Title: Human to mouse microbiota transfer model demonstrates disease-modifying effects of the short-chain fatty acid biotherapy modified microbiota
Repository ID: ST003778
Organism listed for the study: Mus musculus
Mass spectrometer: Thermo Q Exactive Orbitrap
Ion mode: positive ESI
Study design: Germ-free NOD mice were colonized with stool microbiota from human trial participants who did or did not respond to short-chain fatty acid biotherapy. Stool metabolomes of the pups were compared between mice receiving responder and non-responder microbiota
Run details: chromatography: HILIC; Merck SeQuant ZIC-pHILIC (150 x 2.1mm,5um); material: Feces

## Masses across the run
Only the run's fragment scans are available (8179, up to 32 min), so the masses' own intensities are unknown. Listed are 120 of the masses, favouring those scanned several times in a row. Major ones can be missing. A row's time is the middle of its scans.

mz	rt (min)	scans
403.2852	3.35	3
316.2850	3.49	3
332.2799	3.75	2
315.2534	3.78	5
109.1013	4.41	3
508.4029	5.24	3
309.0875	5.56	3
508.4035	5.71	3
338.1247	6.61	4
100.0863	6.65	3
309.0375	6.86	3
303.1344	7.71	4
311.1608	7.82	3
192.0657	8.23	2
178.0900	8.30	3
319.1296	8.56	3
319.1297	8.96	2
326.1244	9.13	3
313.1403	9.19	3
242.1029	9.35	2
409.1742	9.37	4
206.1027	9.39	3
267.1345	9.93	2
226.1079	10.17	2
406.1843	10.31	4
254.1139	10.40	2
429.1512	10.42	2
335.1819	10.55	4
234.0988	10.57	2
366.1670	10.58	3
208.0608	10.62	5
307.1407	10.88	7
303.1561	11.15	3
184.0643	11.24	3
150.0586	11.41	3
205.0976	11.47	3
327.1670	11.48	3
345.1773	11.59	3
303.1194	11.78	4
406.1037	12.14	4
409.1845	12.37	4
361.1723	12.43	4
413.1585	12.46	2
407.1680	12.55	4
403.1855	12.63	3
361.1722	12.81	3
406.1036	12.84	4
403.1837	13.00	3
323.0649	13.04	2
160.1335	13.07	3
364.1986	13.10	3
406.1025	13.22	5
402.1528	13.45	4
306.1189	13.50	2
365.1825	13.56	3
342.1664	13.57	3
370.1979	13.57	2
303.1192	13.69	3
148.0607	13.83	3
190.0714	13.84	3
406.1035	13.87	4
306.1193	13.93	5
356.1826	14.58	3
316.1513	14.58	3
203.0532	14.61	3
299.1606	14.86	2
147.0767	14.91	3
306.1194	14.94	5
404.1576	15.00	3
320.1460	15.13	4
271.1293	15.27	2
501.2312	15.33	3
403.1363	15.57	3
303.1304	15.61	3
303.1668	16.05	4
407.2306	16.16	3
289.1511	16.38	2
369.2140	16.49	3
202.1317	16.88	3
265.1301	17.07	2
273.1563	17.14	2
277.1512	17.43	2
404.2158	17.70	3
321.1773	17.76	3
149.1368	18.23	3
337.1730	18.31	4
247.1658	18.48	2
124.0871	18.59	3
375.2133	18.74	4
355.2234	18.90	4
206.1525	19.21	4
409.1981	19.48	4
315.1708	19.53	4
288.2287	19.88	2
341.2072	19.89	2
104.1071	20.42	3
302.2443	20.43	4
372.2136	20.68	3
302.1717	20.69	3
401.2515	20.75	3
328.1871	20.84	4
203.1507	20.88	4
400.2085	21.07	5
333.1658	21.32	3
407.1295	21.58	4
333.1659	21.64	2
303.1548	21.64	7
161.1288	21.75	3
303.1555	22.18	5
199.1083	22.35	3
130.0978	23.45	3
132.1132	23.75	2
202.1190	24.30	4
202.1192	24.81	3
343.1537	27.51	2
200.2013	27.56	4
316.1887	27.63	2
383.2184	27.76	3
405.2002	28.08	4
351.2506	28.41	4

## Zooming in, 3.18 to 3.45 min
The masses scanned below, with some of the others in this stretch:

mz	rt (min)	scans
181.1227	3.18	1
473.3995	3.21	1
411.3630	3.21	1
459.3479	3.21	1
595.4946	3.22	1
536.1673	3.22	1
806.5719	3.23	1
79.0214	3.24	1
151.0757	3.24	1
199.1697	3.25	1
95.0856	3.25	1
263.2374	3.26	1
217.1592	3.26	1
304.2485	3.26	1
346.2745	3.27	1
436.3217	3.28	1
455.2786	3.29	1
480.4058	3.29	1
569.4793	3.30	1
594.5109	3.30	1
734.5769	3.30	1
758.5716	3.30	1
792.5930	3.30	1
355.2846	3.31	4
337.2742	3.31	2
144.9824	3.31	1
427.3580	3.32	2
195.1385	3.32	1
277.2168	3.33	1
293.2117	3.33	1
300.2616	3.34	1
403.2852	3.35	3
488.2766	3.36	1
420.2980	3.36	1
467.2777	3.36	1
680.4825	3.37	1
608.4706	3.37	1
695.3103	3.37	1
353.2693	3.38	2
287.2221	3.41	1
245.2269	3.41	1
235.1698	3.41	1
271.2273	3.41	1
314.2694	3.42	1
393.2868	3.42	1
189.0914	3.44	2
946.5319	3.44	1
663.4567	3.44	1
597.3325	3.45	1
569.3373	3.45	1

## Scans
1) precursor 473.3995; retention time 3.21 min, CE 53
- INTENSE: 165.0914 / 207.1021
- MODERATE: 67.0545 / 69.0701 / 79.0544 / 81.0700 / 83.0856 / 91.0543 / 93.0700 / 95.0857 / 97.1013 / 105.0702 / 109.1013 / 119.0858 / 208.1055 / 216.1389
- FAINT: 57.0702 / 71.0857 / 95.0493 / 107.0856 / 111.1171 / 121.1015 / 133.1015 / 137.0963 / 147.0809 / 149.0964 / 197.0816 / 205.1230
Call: [M+H]+ of C31H52O3. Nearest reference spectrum alpha-TOCHOPHERYL ACETATE, O=C(C)Oc1c(C)c(C)c2c(c1C)CCC(C)(CCCC(C)CCCC(C)CCCC(C)C)O2; the fit is partial, so an isomer is as likely. Chain, branch and double-bond positions are not determined.
Peak formulas, by exact mass:
- m/z 57.0702 C4H9+
- m/z 69.0701 C5H9+
- m/z 71.0857 C5H11+
- m/z 81.0700 C6H9+
- m/z 83.0856 C6H11+
- m/z 95.0857 C7H11+
- m/z 97.1013 C7H13+
- m/z 111.1171 C8H15+
- m/z 119.0858 C9H11+
- m/z 137.0963 C9H13O+
- m/z 147.0809 C10H11O+
- m/z 149.0964 C10H13O+
- m/z 165.0914 C10H13O2+
- m/z 207.1021 C12H15O3+

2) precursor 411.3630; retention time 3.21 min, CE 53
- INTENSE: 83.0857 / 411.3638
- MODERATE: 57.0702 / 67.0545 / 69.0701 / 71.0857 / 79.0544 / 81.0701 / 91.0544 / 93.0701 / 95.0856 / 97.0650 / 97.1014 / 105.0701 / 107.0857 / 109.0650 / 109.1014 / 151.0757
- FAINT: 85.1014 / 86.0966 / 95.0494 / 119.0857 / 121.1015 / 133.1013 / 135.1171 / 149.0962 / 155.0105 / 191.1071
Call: Small ions: 151.0757 C9H11O2+, 149.0962 C10H13O+, 135.1171 C10H15+, 133.1013 C10H13+, 121.1015 C9H13+, 119.0857 C9H11+, 109.1014 C8H13+, 109.0650 C7H9O+, 107.0857 C8H11+, 105.0701 C8H9+, 97.1014 C7H13+, 97.0650 C6H9O+, 95.0856 C7H11+, 95.0494 C6H7O+, 93.0701 C7H9+, 91.0544 C7H7+, 86.0966 C5H12N+, 85.1014 C6H13+, 83.0857 C6H11+, 81.0701 C6H9+, 79.0544 C6H7+, 71.0857 C5H11+, 69.0701 C5H9+, 67.0545 C5H7+, 57.0702 C4H9+. No formula scored well. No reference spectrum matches.

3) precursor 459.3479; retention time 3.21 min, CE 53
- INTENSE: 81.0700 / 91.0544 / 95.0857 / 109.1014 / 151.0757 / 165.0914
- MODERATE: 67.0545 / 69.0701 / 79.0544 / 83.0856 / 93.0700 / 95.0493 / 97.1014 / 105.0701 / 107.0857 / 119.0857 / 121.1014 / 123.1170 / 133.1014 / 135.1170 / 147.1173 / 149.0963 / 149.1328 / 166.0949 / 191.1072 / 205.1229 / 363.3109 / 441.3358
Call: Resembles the [M+H]+ spectrum of Ergosterol peroxide (CC(C)C(C)C=CC(C)C1CCC2C1(C)CCC1C23C=CC2(CC(O)CCC12C)OO3, m/z 429.3363); the precursor differs by +CH2O. 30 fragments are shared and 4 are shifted. That gives C29H46O4 ([M+H]+). Treat the relationship as a lead only.
Peak formulas, by exact mass:
- m/z 67.0545 C5H7+
- m/z 69.0701 C5H9+
- m/z 79.0544 C6H7+
- m/z 81.0700 C6H9+
- m/z 83.0856 C6H11+
- m/z 93.0700 C7H9+
- m/z 95.0857 C7H11+
- m/z 97.1014 C7H13+
- m/z 105.0701 C8H9+
- m/z 107.0857 C8H11+
- m/z 109.1014 C8H13+
- m/z 119.0857 C9H11+
- m/z 121.1014 C9H13+
- m/z 123.1170 C9H15+
- m/z 133.1014 C10H13+
- m/z 135.1170 C10H15+
- m/z 147.1173 C11H15+
- m/z 149.0963 C10H13O+
- m/z 149.1328 C11H17+
- m/z 151.0757 C9H11O2+
- m/z 165.0914 C10H13O2+
- m/z 191.1072 C12H15O2+
- m/z 205.1229 C13H17O2+
- m/z 441.3358 C29H45O3+ loss of H2O

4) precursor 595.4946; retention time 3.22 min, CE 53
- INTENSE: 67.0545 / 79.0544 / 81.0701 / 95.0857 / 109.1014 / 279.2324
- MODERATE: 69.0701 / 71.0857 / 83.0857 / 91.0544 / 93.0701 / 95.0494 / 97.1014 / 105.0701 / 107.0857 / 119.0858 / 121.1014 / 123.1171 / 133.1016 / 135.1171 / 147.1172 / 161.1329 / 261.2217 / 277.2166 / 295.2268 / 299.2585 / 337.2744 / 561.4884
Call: Tentative composition C36H67O6+. Estimated probability 0.61.
Peak formulas, by exact mass:
- m/z 67.0545 C5H7+
- m/z 69.0701 C5H9+
- m/z 71.0857 C5H11+
- m/z 79.0544 C6H7+
- m/z 81.0701 C6H9+
- m/z 83.0857 C6H11+
- m/z 91.0544 C7H7+
- m/z 93.0701 C7H9+
- m/z 95.0494 C6H7O+
- m/z 95.0857 C7H11+
- m/z 97.1014 C7H13+
- m/z 105.0701 C8H9+
- m/z 107.0857 C8H11+
- m/z 109.1014 C8H13+
- m/z 119.0858 C9H11+
- m/z 121.1014 C9H13+
- m/z 123.1171 C9H15+
- m/z 133.1016 C10H13+
- m/z 135.1171 C10H15+
- m/z 147.1172 C11H15+
- m/z 161.1329 C12H17+
- m/z 261.2217 C18H29O+
- m/z 277.2166 C18H29O2+
- m/z 279.2324 C18H31O2+
- m/z 295.2268 C18H31O3+
- m/z 299.2585 C18H35O3+
- m/z 337.2744 C21H37O3+

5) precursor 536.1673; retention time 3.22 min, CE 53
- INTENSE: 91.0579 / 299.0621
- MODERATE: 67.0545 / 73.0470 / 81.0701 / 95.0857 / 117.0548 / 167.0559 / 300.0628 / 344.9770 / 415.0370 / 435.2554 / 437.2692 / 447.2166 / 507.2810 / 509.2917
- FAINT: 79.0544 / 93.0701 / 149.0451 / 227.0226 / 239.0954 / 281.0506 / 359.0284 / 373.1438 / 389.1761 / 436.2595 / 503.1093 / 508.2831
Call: Small ions: 149.0451 C5H9O5+, 117.0548 C5H9O3+, 95.0857 C7H11+, 93.0701 C7H9+, 81.0701 C6H9+, 79.0544 C6H7+, 67.0545 C5H7+. No formula scored well. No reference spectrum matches. The spectrum may be mixed.

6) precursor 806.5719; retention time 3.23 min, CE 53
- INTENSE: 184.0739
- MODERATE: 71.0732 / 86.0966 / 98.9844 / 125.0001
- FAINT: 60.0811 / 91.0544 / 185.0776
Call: [M+H]+ of PC 38:6, C46H80NO8P (rule-based lipid annotation).
Peak formulas, by exact mass:
- m/z 60.0811 C3H10N+
- m/z 86.0966 C5H12N+
- m/z 91.0544 C7H7+
- m/z 98.9844 H4O4P+
- m/z 125.0001 C2H6O4P+
- m/z 184.0739 C5H15NO4P+

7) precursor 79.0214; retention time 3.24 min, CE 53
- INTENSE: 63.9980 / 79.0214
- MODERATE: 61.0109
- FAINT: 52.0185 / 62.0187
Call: C2H6OS, seen as [M+H]+; assigned to Dimethyl sulfoxide, C[S+](C)[O-]. Estimated probability 0.90.
Peak formulas, by exact mass:
- m/z 61.0109 C2H5S+ loss of H2O
- m/z 79.0214 precursor
Structure candidates for C2H6OS [M+H]+, most likely first:
- Dimethyl sulfoxide, C[S+](C)[O-]: 90%
- not listed: 10%

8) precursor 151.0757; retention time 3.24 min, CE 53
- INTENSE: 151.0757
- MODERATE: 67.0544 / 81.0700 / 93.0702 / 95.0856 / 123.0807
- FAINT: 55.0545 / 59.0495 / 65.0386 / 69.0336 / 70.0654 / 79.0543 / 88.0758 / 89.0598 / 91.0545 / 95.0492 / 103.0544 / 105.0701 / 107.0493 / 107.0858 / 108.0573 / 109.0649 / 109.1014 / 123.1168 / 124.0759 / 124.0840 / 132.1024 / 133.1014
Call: Precursor loses CO to 123.0807, CO2 to 107.0858, CH2O2 to 105.0701, C2H4O2 to 91.0545. Small ions: 123.0807 C8H11O+, 109.0649 C7H9O+, 107.0858 C8H11+, 107.0493 C7H7O+, 105.0701 C8H9+, 103.0544 C8H7+, 95.0856 C7H11+, 95.0492 C6H7O+, 93.0702 C7H9+, 91.0545 C7H7+, 88.0758 C4H10NO+, 81.0700 C6H9+, 79.0543 C6H7+, 70.0654 C4H8N+, 69.0336 C4H5O+, 67.0544 C5H7+, 65.0386 C5H5+, 59.0495 C3H7O+, 55.0545 C4H7+. No formula scored well. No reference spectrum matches.

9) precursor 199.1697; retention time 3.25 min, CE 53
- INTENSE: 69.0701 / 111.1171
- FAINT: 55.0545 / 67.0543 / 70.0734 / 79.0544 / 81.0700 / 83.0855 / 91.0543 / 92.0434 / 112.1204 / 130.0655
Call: C12H23O2+; most likely C12H22O2 as [M+H]+. No structure assigned. Estimated probability 0.86.
Peak formulas, by exact mass:
- m/z 55.0545 C4H7+
- m/z 67.0543 C5H7+
- m/z 69.0701 C5H9+
- m/z 79.0544 C6H7+
- m/z 81.0700 C6H9+
- m/z 83.0855 C6H11+
- m/z 91.0543 C7H7+
- m/z 111.1171 C8H15+ loss of C4H8O2

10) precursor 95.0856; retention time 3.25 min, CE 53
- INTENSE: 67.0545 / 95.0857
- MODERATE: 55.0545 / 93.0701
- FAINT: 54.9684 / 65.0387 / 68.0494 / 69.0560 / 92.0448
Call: The ion is C7H11+. Estimated probability 1.00.
Peak formulas, by exact mass:
- m/z 55.0545 C4H7+ loss of C3H4
- m/z 65.0387 C5H5+ loss of C2H6
- m/z 67.0545 C5H7+ loss of C2H4
- m/z 95.0857 precursor

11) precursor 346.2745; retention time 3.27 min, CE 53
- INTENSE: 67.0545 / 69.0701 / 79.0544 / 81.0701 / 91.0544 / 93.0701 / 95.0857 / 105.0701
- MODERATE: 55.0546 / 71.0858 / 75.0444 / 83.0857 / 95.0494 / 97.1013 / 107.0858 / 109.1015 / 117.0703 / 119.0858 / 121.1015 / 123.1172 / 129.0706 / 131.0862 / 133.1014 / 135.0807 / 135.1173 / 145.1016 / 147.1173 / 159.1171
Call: The ion is C22H36NO2+. Estimated probability 1.00.
Peak formulas, by exact mass:
- m/z 55.0546 C4H7+
- m/z 67.0545 C5H7+
- m/z 69.0701 C5H9+
- m/z 71.0858 C5H11+
- m/z 75.0444 C3H7O2+
- m/z 79.0544 C6H7+
- m/z 81.0701 C6H9+
- m/z 83.0857 C6H11+
- m/z 91.0544 C7H7+
- m/z 93.0701 C7H9+
- m/z 95.0494 C6H7O+
- m/z 95.0857 C7H11+
- m/z 97.1013 C7H13+
- m/z 105.0701 C8H9+
- m/z 107.0858 C8H11+
- m/z 109.1015 C8H13+
- m/z 117.0703 C9H9+
- m/z 119.0858 C9H11+
- m/z 121.1015 C9H13+
- m/z 123.1172 C9H15+
- m/z 129.0706 C10H9+
- m/z 131.0862 C10H11+
- m/z 133.1014 C10H13+
- m/z 135.0807 C9H11O+
- m/z 135.1173 C10H15+
- m/z 145.1016 C11H13+
- m/z 147.1173 C11H15+
- m/z 159.1171 C12H15+

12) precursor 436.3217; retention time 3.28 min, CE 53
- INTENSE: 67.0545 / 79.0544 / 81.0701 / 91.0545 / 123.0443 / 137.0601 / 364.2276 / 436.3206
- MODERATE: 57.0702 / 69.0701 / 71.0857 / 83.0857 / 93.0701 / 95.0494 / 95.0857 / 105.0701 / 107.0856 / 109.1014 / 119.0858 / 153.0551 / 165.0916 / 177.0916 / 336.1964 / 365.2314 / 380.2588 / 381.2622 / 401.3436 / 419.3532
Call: Precursor loses C4H8 to 380.2588. Ranked ion formulas (unconfirmed): C29H42NO2+, score 0.88. Under C29H42NO2+: fragment formulas: 380.2588 C25H34NO2+, 364.2276 C24H30NO2+, 336.1964 C22H26NO2+, 177.0916 C11H13O2+, 165.0916 C10H13O2+, 137.0601 C8H9O2+, 123.0443 C7H7O2+, 119.0858 C9H11+, 109.1014 C8H13+, 107.0856 C8H11+, 105.0701 C8H9+, 95.0857 C7H11+, 95.0494 C6H7O+, 93.0701 C7H9+, 91.0545 C7H7+, 83.0857 C6H11+, 81.0701 C6H9+, 79.0544 C6H7+, 71.0857 C5H11+, 69.0701 C5H9+, 67.0545 C5H7+, 57.0702 C4H9+. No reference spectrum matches. The spectrum may be mixed.

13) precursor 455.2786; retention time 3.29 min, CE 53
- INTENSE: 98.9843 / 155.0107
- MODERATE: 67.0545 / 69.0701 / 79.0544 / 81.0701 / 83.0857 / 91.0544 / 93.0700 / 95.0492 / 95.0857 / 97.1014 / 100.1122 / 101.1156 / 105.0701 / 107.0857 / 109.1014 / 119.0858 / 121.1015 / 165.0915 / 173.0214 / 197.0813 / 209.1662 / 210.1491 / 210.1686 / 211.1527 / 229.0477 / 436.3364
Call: A weak lead: LPG O-15:1, C21H43O8P, [M+H]+. Estimated probability 0.66.
Peak formulas, by exact mass:
- m/z 67.0545 C5H7+
- m/z 69.0701 C5H9+
- m/z 79.0544 C6H7+
- m/z 81.0701 C6H9+
- m/z 83.0857 C6H11+
- m/z 91.0544 C7H7+
- m/z 93.0700 C7H9+
- m/z 95.0492 C6H7O+
- m/z 95.0857 C7H11+
- m/z 97.1014 C7H13+
- m/z 98.9843 H4O4P+
- m/z 105.0701 C8H9+
- m/z 107.0857 C8H11+
- m/z 109.1014 C8H13+
- m/z 119.0858 C9H11+
- m/z 121.1015 C9H13+
- m/z 155.0107 C3H8O5P+
- m/z 165.0915 C10H13O2+
- m/z 173.0214 C3H10O6P+
- m/z 197.0813 C10H13O4+
- m/z 229.0477 C6H14O7P+

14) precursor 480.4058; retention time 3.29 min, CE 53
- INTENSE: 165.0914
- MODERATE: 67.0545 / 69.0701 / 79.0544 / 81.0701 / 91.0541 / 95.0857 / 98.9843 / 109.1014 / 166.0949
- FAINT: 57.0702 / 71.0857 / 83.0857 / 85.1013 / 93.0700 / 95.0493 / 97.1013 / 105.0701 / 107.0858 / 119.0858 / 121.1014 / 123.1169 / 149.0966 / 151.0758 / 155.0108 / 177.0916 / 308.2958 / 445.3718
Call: Tentative composition C29H54NO4+. This spectrum alone may not be enough to confirm it. Estimated probability 0.78.
Peak formulas, by exact mass:
- m/z 57.0702 C4H9+
- m/z 67.0545 C5H7+
- m/z 69.0701 C5H9+
- m/z 71.0857 C5H11+
- m/z 79.0544 C6H7+
- m/z 81.0701 C6H9+
- m/z 83.0857 C6H11+
- m/z 85.1013 C6H13+
- m/z 91.0541 C7H7+
- m/z 93.0700 C7H9+
- m/z 95.0493 C6H7O+
- m/z 95.0857 C7H11+
- m/z 97.1013 C7H13+
- m/z 105.0701 C8H9+
- m/z 107.0858 C8H11+
- m/z 109.1014 C8H13+
- m/z 119.0858 C9H11+
- m/z 121.1014 C9H13+
- m/z 123.1169 C9H15+
- m/z 149.0966 C10H13O+
- m/z 151.0758 C9H11O2+
- m/z 165.0914 C10H13O2+
- m/z 177.0916 C11H13O2+
- m/z 308.2958 C20H38NO+

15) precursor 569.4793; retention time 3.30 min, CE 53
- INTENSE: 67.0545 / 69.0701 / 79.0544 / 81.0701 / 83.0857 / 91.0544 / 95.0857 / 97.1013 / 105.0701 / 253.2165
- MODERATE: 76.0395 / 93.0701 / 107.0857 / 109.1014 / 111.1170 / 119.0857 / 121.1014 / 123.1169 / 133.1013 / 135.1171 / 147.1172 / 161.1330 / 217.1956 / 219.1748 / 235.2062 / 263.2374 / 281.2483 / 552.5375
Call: Small ions: 161.1330 C12H17+, 147.1172 C11H15+, 135.1171 C10H15+, 133.1013 C10H13+, 123.1169 C9H15+, 121.1014 C9H13+, 119.0857 C9H11+, 111.1170 C8H15+, 109.1014 C8H13+, 107.0857 C8H11+, 105.0701 C8H9+, 97.1013 C7H13+, 95.0857 C7H11+, 93.0701 C7H9+, 91.0544 C7H7+, 83.0857 C6H11+, 81.0701 C6H9+, 79.0544 C6H7+, 76.0395 C2H6NO2+, 69.0701 C5H9+, 67.0545 C5H7+. No formula scored well. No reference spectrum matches.

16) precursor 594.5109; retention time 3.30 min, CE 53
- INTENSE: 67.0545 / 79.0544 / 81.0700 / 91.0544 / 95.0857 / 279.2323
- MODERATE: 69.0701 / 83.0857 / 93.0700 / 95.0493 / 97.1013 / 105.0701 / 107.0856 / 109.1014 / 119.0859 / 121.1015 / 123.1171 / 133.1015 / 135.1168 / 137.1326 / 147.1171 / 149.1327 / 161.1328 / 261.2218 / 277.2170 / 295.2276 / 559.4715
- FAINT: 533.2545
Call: C36H68NO5+; most likely C36H64O5 as [M+NH4]+. No structure assigned. Estimated probability 0.86.
Peak formulas, by exact mass:
- m/z 67.0545 C5H7+
- m/z 69.0701 C5H9+
- m/z 79.0544 C6H7+
- m/z 81.0700 C6H9+
- m/z 83.0857 C6H11+
- m/z 91.0544 C7H7+
- m/z 93.0700 C7H9+
- m/z 95.0493 C6H7O+
- m/z 95.0857 C7H11+
- m/z 97.1013 C7H13+
- m/z 105.0701 C8H9+
- m/z 107.0856 C8H11+
- m/z 109.1014 C8H13+
- m/z 119.0859 C9H11+
- m/z 121.1015 C9H13+
- m/z 123.1171 C9H15+
- m/z 133.1015 C10H13+
- m/z 135.1168 C10H15+
- m/z 137.1326 C10H17+
- m/z 147.1171 C11H15+
- m/z 149.1327 C11H17+
- m/z 161.1328 C12H17+
- m/z 261.2218 C18H29O+
- m/z 277.2170 C18H29O2+
- m/z 279.2323 C18H31O2+
- m/z 295.2276 C18H31O3+
- m/z 559.4715 C36H63O4+ loss of H2O + NH3

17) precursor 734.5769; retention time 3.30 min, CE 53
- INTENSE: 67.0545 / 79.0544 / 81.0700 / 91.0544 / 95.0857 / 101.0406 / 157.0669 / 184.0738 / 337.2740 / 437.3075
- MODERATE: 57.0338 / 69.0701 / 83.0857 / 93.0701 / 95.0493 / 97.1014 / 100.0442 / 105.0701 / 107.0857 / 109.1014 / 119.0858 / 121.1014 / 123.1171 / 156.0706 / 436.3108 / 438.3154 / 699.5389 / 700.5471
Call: Precursor loses H2O + NH3 to 699.5389. Small ions: 123.1171 C9H15+, 121.1014 C9H13+, 119.0858 C9H11+, 109.1014 C8H13+, 107.0857 C8H11+, 105.0701 C8H9+, 97.1014 C7H13+, 95.0857 C7H11+, 95.0493 C6H7O+, 93.0701 C7H9+, 91.0544 C7H7+, 83.0857 C6H11+, 81.0700 C6H9+, 79.0544 C6H7+, 69.0701 C5H9+, 67.0545 C5H7+, 57.0338 C3H5O+. No formula scored well. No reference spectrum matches.

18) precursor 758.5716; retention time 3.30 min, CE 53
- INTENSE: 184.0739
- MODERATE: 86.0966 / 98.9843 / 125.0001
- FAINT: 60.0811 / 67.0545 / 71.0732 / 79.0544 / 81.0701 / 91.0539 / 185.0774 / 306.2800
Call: Level 3: PC 34:2 | C42H80NO8P | [M+H]+.
Peak formulas, by exact mass:
- m/z 60.0811 C3H10N+
- m/z 67.0545 C5H7+
- m/z 79.0544 C6H7+
- m/z 81.0701 C6H9+
- m/z 86.0966 C5H12N+
- m/z 91.0539 C7H7+
- m/z 98.9843 H4O4P+
- m/z 125.0001 C2H6O4P+
- m/z 184.0739 C5H15NO4P+
- m/z 306.2800 C20H36NO+

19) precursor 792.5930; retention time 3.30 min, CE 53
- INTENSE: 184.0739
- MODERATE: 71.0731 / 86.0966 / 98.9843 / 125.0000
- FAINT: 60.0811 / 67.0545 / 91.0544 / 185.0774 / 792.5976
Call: Lipid: PC O-38:6 (C46H82NO7P, [M+H]+).
Peak formulas, by exact mass:
- m/z 60.0811 C3H10N+
- m/z 67.0545 C5H7+
- m/z 86.0966 C5H12N+
- m/z 91.0544 C7H7+
- m/z 98.9843 H4O4P+
- m/z 125.0000 C2H6O4P+
- m/z 184.0739 C5H15NO4P+
- m/z 792.5976 precursor

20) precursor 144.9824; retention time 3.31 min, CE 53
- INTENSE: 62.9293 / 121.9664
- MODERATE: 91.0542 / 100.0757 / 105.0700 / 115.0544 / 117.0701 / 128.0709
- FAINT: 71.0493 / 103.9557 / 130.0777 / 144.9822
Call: No formula scored well. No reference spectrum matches.

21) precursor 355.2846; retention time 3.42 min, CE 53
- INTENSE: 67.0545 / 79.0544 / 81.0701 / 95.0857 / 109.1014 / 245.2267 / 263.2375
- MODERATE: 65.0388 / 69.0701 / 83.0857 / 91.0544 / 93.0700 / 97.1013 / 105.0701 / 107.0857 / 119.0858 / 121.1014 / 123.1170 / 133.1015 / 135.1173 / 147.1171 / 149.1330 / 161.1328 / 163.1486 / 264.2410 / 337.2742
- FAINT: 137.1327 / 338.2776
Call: C21H39O4+; most likely C21H38O4 as [M+H]+. No structure assigned. Estimated probability 0.96.
Peak formulas, by exact mass:
- m/z 65.0388 C5H5+
- m/z 67.0545 C5H7+
- m/z 69.0701 C5H9+
- m/z 79.0544 C6H7+
- m/z 81.0701 C6H9+
- m/z 83.0857 C6H11+
- m/z 91.0544 C7H7+
- m/z 93.0700 C7H9+
- m/z 95.0857 C7H11+
- m/z 97.1013 C7H13+
- m/z 105.0701 C8H9+
- m/z 107.0857 C8H11+
- m/z 109.1014 C8H13+
- m/z 119.0858 C9H11+
- m/z 121.1014 C9H13+
- m/z 123.1170 C9H15+
- m/z 133.1015 C10H13+
- m/z 135.1173 C10H15+
- m/z 137.1327 C10H17+
- m/z 147.1171 C11H15+
- m/z 149.1330 C11H17+
- m/z 161.1328 C12H17+
- m/z 163.1486 C12H19+
- m/z 245.2267 C18H29+
- m/z 263.2375 C18H31O+ loss of C3H8O3
- m/z 337.2742 C21H37O3+ loss of H2O

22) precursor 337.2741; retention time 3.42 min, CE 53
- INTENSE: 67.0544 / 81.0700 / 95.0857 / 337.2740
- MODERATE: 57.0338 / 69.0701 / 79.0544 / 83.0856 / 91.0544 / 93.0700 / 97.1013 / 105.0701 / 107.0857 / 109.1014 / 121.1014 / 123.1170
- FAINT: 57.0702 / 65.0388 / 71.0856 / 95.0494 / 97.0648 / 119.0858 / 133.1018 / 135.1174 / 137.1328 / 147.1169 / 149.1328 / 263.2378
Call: The ion is C21H37O3+. Estimated probability 1.00.
Peak formulas, by exact mass:
- m/z 57.0338 C3H5O+
- m/z 57.0702 C4H9+
- m/z 65.0388 C5H5+
- m/z 67.0544 C5H7+
- m/z 69.0701 C5H9+
- m/z 71.0856 C5H11+
- m/z 79.0544 C6H7+
- m/z 81.0700 C6H9+
- m/z 83.0856 C6H11+
- m/z 91.0544 C7H7+
- m/z 93.0700 C7H9+
- m/z 95.0494 C6H7O+
- m/z 95.0857 C7H11+
- m/z 97.0648 C6H9O+
- m/z 97.1013 C7H13+
- m/z 105.0701 C8H9+
- m/z 107.0857 C8H11+
- m/z 109.1014 C8H13+
- m/z 119.0858 C9H11+
- m/z 121.1014 C9H13+
- m/z 123.1170 C9H15+
- m/z 133.1018 C10H13+
- m/z 135.1174 C10H15+
- m/z 137.1328 C10H17+
- m/z 147.1169 C11H15+
- m/z 149.1328 C11H17+
- m/z 263.2378 C18H31O+ loss of C3H6O2
- m/z 337.2740 precursor

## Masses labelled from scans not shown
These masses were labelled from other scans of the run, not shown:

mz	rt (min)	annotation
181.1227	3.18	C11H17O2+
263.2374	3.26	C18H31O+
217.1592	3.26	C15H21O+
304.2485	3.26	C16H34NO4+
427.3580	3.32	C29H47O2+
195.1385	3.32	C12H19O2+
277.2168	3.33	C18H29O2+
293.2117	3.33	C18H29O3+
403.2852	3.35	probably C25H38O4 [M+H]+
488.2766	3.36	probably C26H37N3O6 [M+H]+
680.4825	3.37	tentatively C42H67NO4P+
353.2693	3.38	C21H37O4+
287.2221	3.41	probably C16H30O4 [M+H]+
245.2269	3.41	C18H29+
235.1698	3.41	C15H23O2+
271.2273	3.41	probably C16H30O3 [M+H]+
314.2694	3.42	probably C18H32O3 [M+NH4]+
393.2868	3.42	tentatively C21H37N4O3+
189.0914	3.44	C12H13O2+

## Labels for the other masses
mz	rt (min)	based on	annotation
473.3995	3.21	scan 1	tentatively alpha-TOCHOPHERYL ACETATE or an isomer, C31H52O3 [M+H]+
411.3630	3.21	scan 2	unassigned
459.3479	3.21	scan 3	probably C29H46O4 [M+H]+
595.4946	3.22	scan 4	tentatively C36H67O6+
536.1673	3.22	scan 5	unassigned
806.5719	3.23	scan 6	PC 38:6, C46H80NO8P [M+H]+
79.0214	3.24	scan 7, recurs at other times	Dimethyl sulfoxide, C2H6OS [M+H]+, usually a lab contaminant (perhaps background, or a peak's tail)
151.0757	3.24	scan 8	unassigned
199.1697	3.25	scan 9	probably C12H22O2 [M+H]+
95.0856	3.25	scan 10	C7H11+
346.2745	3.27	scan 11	C22H36NO2+
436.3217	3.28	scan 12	unassigned
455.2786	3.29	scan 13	tentatively LPG O-15:1, C21H43O8P [M+H]+
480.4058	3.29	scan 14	tentatively C29H54NO4+
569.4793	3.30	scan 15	unassigned
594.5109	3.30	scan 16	probably C36H64O5 [M+NH4]+
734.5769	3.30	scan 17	unassigned
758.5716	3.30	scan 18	PC 34:2, C42H80NO8P [M+H]+
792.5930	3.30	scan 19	PC O-38:6, C46H82NO7P [M+H]+
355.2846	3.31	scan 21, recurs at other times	probably C21H38O4 [M+H]+ (perhaps background, or a peak's tail)
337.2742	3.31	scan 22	C21H37O3+
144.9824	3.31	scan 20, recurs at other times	unassigned (perhaps background, or a peak's tail)
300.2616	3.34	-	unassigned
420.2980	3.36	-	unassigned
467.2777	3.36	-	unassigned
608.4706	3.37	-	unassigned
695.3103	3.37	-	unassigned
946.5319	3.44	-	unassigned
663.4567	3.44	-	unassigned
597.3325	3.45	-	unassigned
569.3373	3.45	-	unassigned